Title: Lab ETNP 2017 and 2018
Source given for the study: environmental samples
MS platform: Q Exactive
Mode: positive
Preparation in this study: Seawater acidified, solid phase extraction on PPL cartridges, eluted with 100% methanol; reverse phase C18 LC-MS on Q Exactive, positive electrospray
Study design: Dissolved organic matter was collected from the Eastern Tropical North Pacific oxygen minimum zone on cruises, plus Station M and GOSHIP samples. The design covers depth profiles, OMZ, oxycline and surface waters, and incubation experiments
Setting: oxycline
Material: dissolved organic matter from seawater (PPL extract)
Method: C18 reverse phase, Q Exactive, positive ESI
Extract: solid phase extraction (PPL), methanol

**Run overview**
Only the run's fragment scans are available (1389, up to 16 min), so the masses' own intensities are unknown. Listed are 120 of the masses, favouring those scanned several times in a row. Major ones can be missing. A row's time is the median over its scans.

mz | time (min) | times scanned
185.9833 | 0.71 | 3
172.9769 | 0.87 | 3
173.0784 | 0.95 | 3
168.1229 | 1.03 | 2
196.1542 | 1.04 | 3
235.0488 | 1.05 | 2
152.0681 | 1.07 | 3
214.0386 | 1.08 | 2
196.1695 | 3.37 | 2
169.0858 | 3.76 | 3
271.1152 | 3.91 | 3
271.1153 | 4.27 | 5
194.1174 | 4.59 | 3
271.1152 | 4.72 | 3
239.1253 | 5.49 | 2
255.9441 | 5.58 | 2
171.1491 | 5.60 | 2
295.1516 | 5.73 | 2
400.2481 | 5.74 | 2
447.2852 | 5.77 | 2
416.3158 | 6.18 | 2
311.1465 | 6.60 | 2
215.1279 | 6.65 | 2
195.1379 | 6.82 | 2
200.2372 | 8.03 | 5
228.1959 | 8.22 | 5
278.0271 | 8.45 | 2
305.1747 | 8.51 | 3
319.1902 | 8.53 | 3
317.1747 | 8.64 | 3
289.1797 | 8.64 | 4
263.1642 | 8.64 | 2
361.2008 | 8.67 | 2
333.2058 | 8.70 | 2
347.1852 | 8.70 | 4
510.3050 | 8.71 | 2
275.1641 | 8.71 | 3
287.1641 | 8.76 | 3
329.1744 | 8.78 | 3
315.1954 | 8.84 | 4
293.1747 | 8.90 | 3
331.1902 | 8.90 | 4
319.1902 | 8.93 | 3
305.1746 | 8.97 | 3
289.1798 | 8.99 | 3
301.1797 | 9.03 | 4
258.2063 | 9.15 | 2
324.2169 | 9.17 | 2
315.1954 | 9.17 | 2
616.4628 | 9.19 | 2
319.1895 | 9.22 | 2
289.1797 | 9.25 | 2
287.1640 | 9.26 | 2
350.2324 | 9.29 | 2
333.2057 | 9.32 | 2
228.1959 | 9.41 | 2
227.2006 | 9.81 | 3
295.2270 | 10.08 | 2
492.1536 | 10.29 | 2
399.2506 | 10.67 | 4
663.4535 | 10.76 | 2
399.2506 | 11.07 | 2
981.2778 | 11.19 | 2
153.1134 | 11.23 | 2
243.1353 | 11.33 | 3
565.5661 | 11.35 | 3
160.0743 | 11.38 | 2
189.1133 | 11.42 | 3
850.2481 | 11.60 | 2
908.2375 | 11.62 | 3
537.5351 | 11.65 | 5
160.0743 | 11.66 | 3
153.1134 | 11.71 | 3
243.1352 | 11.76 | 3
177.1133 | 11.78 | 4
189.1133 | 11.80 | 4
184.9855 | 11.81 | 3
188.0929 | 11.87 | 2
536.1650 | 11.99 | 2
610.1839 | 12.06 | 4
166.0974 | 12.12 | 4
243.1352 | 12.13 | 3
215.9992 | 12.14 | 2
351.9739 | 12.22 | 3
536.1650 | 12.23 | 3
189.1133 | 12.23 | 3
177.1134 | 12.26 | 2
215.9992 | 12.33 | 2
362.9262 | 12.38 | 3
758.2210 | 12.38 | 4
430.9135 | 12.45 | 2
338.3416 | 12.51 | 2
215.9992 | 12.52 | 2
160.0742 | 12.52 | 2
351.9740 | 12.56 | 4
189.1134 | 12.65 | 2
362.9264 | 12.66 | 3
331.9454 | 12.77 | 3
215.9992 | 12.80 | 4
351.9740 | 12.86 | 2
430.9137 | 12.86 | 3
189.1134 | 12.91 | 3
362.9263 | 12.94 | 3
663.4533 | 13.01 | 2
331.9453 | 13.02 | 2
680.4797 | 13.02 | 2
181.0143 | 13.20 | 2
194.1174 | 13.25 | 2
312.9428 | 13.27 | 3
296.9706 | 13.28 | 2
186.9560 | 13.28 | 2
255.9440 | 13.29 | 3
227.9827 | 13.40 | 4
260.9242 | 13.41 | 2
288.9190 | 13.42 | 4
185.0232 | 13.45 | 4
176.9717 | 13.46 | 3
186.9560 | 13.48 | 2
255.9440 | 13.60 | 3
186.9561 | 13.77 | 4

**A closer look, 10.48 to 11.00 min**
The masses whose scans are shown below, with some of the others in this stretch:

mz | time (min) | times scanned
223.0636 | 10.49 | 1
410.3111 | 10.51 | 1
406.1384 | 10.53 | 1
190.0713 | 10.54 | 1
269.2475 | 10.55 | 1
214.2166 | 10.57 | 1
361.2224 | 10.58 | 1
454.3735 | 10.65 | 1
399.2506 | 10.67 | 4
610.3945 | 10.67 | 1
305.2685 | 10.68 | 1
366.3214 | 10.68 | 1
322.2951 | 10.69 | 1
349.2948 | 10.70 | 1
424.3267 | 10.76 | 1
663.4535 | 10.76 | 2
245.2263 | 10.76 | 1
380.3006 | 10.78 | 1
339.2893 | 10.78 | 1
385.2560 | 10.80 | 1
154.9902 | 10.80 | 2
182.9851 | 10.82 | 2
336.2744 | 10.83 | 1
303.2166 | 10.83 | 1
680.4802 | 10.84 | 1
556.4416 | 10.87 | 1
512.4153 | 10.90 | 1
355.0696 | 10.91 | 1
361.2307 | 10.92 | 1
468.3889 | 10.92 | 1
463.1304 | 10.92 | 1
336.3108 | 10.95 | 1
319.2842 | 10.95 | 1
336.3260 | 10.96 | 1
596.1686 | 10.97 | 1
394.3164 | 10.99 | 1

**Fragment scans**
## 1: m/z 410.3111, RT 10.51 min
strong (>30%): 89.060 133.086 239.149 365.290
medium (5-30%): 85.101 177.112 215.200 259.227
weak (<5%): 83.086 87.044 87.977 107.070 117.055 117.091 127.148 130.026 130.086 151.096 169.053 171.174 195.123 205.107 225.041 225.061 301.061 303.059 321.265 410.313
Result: Likely formula C20H40O7 ([M+NH4]+, ion C20H44NO7+).
Possible structures for C20H40O7 [M+NH4]+ (probability): CCCCCCCCCOCCOCCOCCOCCOCCOC=O (in silico) 0.14 | not listed 0.86
Annotated peaks: 85.101 = C6H13+ | 89.060 = C4H9O2+ | 133.086 = C6H13O3+ | 171.174 = C11H23O+ | 177.112 = C8H17O4+ | 215.200 = C13H27O2+ | 239.149 = C10H23O6+ | 259.227 = C15H31O3+ | 365.290 = C19H41O6+ (CH3NO lost) | 410.313 = precursor

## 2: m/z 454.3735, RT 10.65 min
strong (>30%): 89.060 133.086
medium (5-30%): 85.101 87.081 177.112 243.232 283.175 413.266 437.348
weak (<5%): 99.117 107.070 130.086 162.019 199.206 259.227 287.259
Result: [M+NH4]+ of C23H48O7; a weak lead is CCCCCCCCCCCOCCOCCOCCOCCOCCOCCO or something close to it.
Annotated peaks: 85.101 = C6H13+ | 87.081 = C5H11O+ | 89.060 = C4H9O2+ | 99.117 = C7H15+ | 133.086 = C6H13O3+ | 177.112 = C8H17O4+ | 243.232 = C15H31O2+ | 283.175 = C12H27O7+ | 437.348 = C23H49O7+ (NH3 lost)

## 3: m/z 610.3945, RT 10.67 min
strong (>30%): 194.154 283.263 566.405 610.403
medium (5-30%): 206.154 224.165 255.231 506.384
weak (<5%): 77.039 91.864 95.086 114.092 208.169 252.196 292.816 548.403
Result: Losses from the precursor: CO2 to 566.405. Formula candidates: C33H56NO9+, score 0.81. If C33H56NO9+: assigned ions: 566.405 C32H56NO7+, 506.384 C30H52NO5+, 283.263 C18H35O2+, 255.231 C16H31O2+, 252.196 C15H26NO2+, 224.165 C13H22NO2+, 206.154 C13H20NO+, 194.154 C12H20NO+, 95.086 C7H11+.

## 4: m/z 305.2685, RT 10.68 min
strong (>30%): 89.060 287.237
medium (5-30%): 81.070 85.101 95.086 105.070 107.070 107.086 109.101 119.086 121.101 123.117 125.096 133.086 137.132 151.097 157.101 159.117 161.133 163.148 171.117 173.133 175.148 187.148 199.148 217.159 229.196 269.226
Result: [M+H]+ of C17H36O4; a weak lead is 2-[2-(2-undecoxyethoxy)ethoxy]ethanol, CCCCCCCCCCCOCCOCCOCCO or something close to it.
Annotated peaks: 81.070 = C6H9+ | 85.101 = C6H13+ | 95.086 = C7H11+ | 105.070 = C8H9+ | 107.070 = C4H11O3+ | 107.086 = C8H11+ | 109.101 = C8H13+ | 119.086 = C9H11+ | 121.101 = C9H13+ | 123.117 = C9H15+ | 125.096 = C8H13O+ | 137.132 = C10H17+ | 151.097 = C6H15O4+ | 161.133 = C12H17+ | 163.148 = C12H19+

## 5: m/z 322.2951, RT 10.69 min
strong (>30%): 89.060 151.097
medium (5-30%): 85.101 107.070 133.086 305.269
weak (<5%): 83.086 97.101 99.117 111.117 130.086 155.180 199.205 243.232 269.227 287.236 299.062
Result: Elutes with scan 4, and the two masses fit one molecule, C17H36O4, as [M+H]+ there and [M+NH4]+ here. [M+NH4]+ of C17H36O4; a weak lead is 2-[2-(2-undecoxyethoxy)ethoxy]ethanol, CCCCCCCCCCCOCCOCCOCCO or something close to it. Class: Organooxygen compounds.
Annotated peaks: 85.101 = C6H13+ | 107.070 = C4H11O3+ | 151.097 = C6H15O4+ | 305.269 = C17H37O4+ (NH3 lost)

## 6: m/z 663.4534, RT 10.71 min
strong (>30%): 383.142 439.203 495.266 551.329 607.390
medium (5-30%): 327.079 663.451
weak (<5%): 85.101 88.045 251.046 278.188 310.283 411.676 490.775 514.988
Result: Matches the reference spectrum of Tris(2,4-di-tert-butylphenyl)phosphate. Formula C42H63O4P, ion [M+H]+, structure CC(C)(C)c1ccc(OP(=O)(Oc2ccc(C(C)(C)C)cc2C(C)(C)C)Oc2ccc(C(C)(C)C)cc2C(C)(C)C)c(C(C)(C)C)c1.
Annotated peaks: 383.142 = C22H24O4P+ | 439.203 = C26H32O4P+ | 495.266 = C30H40O4P+ | 551.329 = C34H48O4P+ | 607.390 = C38H56O4P+ (C4H8 lost) | 663.451 = precursor

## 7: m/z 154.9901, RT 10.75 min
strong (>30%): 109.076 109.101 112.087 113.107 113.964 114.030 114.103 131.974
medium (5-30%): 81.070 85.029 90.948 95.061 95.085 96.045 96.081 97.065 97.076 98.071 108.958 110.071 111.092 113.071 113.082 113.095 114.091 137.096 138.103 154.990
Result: Not annotated.

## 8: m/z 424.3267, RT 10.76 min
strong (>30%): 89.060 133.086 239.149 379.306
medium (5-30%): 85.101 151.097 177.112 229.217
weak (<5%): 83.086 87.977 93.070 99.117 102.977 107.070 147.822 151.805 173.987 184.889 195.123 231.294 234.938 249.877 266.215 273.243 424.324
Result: Ion formula probably C21H46NO7+.
Possible structures for C21H42O7 [M+NH4]+ (probability): CCCCCCCCCCOCCOCCOCCOCCOCCOC=O (in silico) 0.13 | not listed 0.87
Annotated peaks: 85.101 = C6H13+ | 89.060 = C4H9O2+ | 99.117 = C7H15+ | 133.086 = C6H13O3+ | 151.097 = C6H15O4+ | 177.112 = C8H17O4+ | 229.217 = C14H29O2+ | 239.149 = C10H23O6+ | 379.306 = C20H43O6+ (CH3NO lost) | 424.324 = precursor

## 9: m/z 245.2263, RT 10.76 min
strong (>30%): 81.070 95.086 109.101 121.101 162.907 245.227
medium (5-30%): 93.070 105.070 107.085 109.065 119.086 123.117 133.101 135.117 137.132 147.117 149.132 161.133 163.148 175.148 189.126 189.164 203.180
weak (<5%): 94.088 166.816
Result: Ion formula C18H29+; adduct and structure open.
Annotated peaks: 81.070 = C6H9+ | 93.070 = C7H9+ | 95.086 = C7H11+ | 105.070 = C8H9+ | 107.085 = C8H11+ | 109.101 = C8H13+ | 119.086 = C9H11+ | 121.101 = C9H13+ | 123.117 = C9H15+ | 133.101 = C10H13+ | 135.117 = C10H15+ | 137.132 = C10H17+ | 147.117 = C11H15+ (C7H14 lost) | 149.132 = C11H17+ (C7H12 lost) | 161.133 = C12H17+ (C6H12 lost) | 163.148 = C12H19+ (C6H10 lost) | 175.148 = C13H19+ (C5H10 lost) | 189.164 = C14H21+ (C4H8 lost) | 203.180 = C15H23+ (C3H6 lost) | 245.227 = precursor

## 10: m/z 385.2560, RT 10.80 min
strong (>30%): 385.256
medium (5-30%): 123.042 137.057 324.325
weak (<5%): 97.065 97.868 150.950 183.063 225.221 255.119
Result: Ion formula probably C19H38NaO6+.
Possible structures for C19H38O6 [M+Na]+ (probability): 2-(hydroxymethyl)-6-tridecoxyoxane-3,4,5-triol, CCCCCCCCCCCCCOC1OC(CO)C(O)C(O)C1O 0.46 | 2-dodecoxy-6-(hydroxymethyl)-5-methoxyoxane-3,4-diol, CCCCCCCCCCCCOC1OC(CO)C(OC)C(O)C1O 0.03 | not listed 0.51
Annotated peaks: 97.065 = C6H9O+ | 123.042 = C5H8NaO2+ | 137.057 = C6H10NaO2+ | 183.063 = C7H12NaO4+ | 225.221 = C15H29O+ | 255.119 = C11H20NaO5+ | 385.256 = precursor

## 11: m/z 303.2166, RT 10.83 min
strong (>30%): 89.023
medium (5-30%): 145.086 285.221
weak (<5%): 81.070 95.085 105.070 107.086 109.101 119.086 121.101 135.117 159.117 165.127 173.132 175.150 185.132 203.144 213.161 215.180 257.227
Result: Likely formula C16H30O5 ([M+H]+, ion C16H31O5+).
Annotated peaks: 89.023 = C3H5O3+ | 145.086 = C7H13O3+

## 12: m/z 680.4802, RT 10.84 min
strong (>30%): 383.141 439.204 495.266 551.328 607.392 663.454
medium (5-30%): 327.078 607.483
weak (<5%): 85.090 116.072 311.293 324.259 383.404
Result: Comes out with scan 6, and the two masses fit one molecule, C42H63O4P, as [M+H]+ there and [M+NH4]+ here. Likely Tris(2,4-di-tert-butylphenyl)phosphate, CC(C)(C)c1ccc(OP(=O)(Oc2ccc(C(C)(C)C)cc2C(C)(C)C)Oc2ccc(C(C)(C)C)cc2C(C)(C)C)c(C(C)(C)C)c1 (C42H63O4P, [M+NH4]+).
Possible structures for C42H63O4P [M+NH4]+ (probability): Tris(2,4-di-tert-butylphenyl)phosphate, CC(C)(C)c1ccc(OP(=O)(Oc2ccc(C(C)(C)C)cc2C(C)(C)C)Oc2ccc(C(C)(C)C)cc2C(C)(C)C)c(C(C)(C)C)c1 0.84 | not listed 0.16
Annotated peaks: 327.078 = C18H16O4P+ | 383.141 = C22H24O4P+ | 439.204 = C26H32O4P+ | 495.266 = C30H40O4P+ | 551.328 = C34H48O4P+ | 607.392 = C38H56O4P+ (C4H11N lost) | 663.454 = C42H64O4P+ (NH3 lost)

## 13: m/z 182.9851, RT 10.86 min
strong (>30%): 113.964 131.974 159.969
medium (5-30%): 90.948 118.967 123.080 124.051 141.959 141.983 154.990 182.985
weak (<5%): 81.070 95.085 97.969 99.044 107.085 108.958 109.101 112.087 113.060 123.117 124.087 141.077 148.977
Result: Reads as inorganic or metal-containing ion. A better scan would help confirm this.

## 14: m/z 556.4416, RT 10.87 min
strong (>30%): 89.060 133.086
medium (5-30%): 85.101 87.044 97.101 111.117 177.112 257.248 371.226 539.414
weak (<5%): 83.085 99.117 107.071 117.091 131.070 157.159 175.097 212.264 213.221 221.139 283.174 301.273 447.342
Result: [M+NH4]+ of C28H58O9; a weak lead is Octaethylene glycol monododecyl ether, CCCCCCCCCCCCOCCOCCOCCOCCOCCOCCOCCOCCO or something close to it.
Annotated peaks: 83.085 = C6H11+ | 85.101 = C6H13+ | 87.044 = C4H7O2+ | 89.060 = C4H9O2+ | 97.101 = C7H13+ | 99.117 = C7H15+ | 111.117 = C8H15+ | 133.086 = C6H13O3+ | 177.112 = C8H17O4+ | 257.248 = C16H33O2+ | 539.414 = C28H59O9+ (NH3 lost)

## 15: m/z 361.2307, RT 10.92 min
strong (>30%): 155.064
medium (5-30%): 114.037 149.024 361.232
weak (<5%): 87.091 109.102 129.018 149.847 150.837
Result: Formula candidates: C21H33N2OS+, score 0.41.

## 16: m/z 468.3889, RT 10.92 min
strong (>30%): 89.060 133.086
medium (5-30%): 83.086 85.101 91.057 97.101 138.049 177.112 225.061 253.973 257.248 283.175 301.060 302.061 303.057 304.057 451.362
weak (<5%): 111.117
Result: [M+NH4]+ of C24H50O7; a weak lead is Hexaethylene glycol monododecyl ether, CCCCCCCCCCCCOCCOCCOCCOCCOCCOCCO or something close to it.
Annotated peaks: 83.086 = C6H11+ | 85.101 = C6H13+ | 97.101 = C7H13+ | 111.117 = C8H15+ | 257.248 = C16H33O2+ | 283.175 = C12H27O7+ | 451.362 = C24H51O7+ (NH3 lost)

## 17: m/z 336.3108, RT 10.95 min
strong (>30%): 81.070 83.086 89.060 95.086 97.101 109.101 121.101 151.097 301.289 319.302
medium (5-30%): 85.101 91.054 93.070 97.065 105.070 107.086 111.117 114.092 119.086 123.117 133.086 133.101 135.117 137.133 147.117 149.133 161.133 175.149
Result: Likely Triethylene Glycol Monododecyl Ether, CCCCCCCCCCCCOCCOCCOCCO or a close isomer (C18H38O4, [M+NH4]+).
Annotated peaks: 81.070 = C6H9+ | 83.086 = C6H11+ | 85.101 = C6H13+ | 91.054 = C7H7+ | 93.070 = C7H9+ | 95.086 = C7H11+ | 97.065 = C6H9O+ | 97.101 = C7H13+ | 105.070 = C8H9+ | 107.086 = C8H11+ | 109.101 = C8H13+ | 111.117 = C8H15+ | 119.086 = C9H11+ | 121.101 = C9H13+ | 123.117 = C9H15+ | 133.101 = C10H13+ | 135.117 = C10H15+ | 137.133 = C10H17+ | 147.117 = C11H15+ | 149.133 = C11H17+ | 151.097 = C6H15O4+ | 161.133 = C12H17+ | 175.149 = C13H19+

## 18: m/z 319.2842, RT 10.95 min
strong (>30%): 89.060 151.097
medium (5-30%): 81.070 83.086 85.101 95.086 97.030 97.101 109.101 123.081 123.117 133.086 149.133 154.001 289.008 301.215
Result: Comes out with scan 17, and together they fit one molecule, C18H38O4, as [M+NH4]+ there and [M+H]+ here. Likely Triethylene Glycol Monododecyl Ether, CCCCCCCCCCCCOCCOCCOCCO or a close isomer (C18H38O4, [M+H]+).
Annotated peaks: 81.070 = C6H9+ | 83.086 = C6H11+ | 85.101 = C6H13+ | 95.086 = C7H11+ | 97.101 = C7H13+ | 109.101 = C8H13+ | 123.081 = C8H11O+ | 123.117 = C9H15+ | 149.133 = C11H17+ | 151.097 = C6H15O4+

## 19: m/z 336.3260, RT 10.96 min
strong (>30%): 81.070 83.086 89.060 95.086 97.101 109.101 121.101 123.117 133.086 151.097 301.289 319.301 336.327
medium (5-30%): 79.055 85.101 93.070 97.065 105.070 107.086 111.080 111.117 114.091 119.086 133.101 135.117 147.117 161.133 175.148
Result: Ion formula probably C22H42NO+.
Annotated peaks: 79.055 = C6H7+ | 81.070 = C6H9+ | 83.086 = C6H11+ | 85.101 = C6H13+ | 93.070 = C7H9+ | 95.086 = C7H11+ | 97.065 = C6H9O+ | 97.101 = C7H13+ | 105.070 = C8H9+ | 107.086 = C8H11+ | 109.101 = C8H13+ | 111.080 = C7H11O+ | 111.117 = C8H15+ | 114.091 = C6H12NO+ | 119.086 = C9H11+ | 121.101 = C9H13+ | 123.117 = C9H15+ | 133.101 = C10H13+ | 135.117 = C10H15+ | 147.117 = C11H15+ | 161.133 = C12H17+ | 175.148 = C13H19+ | 301.289 = C22H37+ (H2O + NH3 lost) | 336.327 = precursor

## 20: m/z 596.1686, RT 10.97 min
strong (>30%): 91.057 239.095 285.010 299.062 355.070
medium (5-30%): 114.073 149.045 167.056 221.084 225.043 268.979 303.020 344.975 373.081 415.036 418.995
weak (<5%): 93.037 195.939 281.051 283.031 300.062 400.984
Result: Reads as siloxane background ion.

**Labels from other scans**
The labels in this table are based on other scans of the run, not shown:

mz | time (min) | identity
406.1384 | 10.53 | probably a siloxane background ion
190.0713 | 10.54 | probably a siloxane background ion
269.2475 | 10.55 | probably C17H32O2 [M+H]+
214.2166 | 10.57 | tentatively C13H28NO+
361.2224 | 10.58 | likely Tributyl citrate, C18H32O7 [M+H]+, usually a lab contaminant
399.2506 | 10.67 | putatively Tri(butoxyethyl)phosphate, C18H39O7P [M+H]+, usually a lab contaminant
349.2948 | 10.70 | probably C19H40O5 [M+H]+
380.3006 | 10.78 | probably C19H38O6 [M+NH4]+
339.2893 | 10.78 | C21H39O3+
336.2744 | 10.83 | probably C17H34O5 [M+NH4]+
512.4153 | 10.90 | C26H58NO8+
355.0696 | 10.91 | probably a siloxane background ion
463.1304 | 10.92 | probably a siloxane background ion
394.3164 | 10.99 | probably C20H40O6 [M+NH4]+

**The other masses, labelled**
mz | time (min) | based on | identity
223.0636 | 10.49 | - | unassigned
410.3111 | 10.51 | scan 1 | probably C20H40O7 [M+NH4]+
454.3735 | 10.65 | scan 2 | tentatively CCCCCCCCCCCOCCOCCOCCOCCOCCOCCO or an isomer, C23H48O7 [M+NH4]+, usually a lab contaminant
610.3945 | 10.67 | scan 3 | unassigned
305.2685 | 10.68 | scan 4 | tentatively 2-[2-(2-undecoxyethoxy)ethoxy]ethanol or an isomer, C17H36O4 [M+H]+, usually a lab contaminant
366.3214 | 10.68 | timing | probably [M+NH4]+ of the molecule that gives 349.2948 (C19H40O5)
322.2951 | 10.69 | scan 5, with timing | probably [M+NH4]+ of the molecule that gives 305.2685 (tentatively 2-[2-(2-undecoxyethoxy)ethoxy]ethanol or an isomer), usually a lab contaminant
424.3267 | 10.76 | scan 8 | tentatively C21H46NO7+
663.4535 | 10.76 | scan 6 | putatively Tris(2,4-di-tert-butylphenyl)phosphate, C42H63O4P [M+H]+, usually a lab contaminant
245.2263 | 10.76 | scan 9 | C18H29+
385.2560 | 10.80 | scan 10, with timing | probably [M+Na]+ of the molecule that gives 380.3006 (C19H38O6)
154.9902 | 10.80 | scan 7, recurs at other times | unassigned (perhaps background, or a peak's tail)
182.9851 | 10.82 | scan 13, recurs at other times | probably an inorganic or metal-containing ion (perhaps background, or a peak's tail)
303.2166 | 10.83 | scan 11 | probably C16H30O5 [M+H]+
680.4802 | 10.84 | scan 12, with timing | probably [M+NH4]+ of the molecule that gives 663.4535 (putatively Tris(2,4-di-tert-butylphenyl)phosphate), usually a lab contaminant
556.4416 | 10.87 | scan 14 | tentatively Octaethylene glycol monododecyl ether or an isomer, C28H58O9 [M+NH4]+, usually a lab contaminant
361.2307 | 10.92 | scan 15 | unassigned
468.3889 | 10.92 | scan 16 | tentatively Hexaethylene glycol monododecyl ether or an isomer, C24H50O7 [M+NH4]+, usually a lab contaminant
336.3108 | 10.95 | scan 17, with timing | probably [M+NH4]+ of the molecule that gives 319.2842 (likely Triethylene Glycol Monododecyl Ether or an isomer), usually a lab contaminant
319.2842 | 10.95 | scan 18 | likely Triethylene Glycol Monododecyl Ether or an isomer, C18H38O4 [M+H]+, usually a lab contaminant
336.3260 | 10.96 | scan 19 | tentatively C22H42NO+
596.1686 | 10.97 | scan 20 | probably a siloxane background ion

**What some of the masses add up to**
- At 10.68 min, 2 masses probably come from one molecule, tentatively 2-[2-(2-undecoxyethoxy)ethoxy]ethanol or an isomer (C17H36O4), usually a lab contaminant: 305.2685 [M+H]+ and 322.2951 [M+NH4]+.
- At 10.70 min, 2 masses probably come from one molecule, C19H40O5: 349.2948 [M+H]+ and 366.3214 [M+NH4]+.
- At 10.76 min, 2 masses probably come from one molecule, putatively Tris(2,4-di-tert-butylphenyl)phosphate (C42H63O4P), usually a lab contaminant: 663.4535 [M+H]+ and 680.4802 [M+NH4]+.
- At 10.78 min, 2 masses probably come from one molecule, C19H38O6: 380.3006 [M+NH4]+ and 385.2560 [M+Na]+.
- At 10.95 min, 2 masses probably come from one molecule, likely Triethylene Glycol Monododecyl Ether or an isomer (C18H38O4), usually a lab contaminant: 319.2842 [M+H]+ and 336.3108 [M+NH4]+.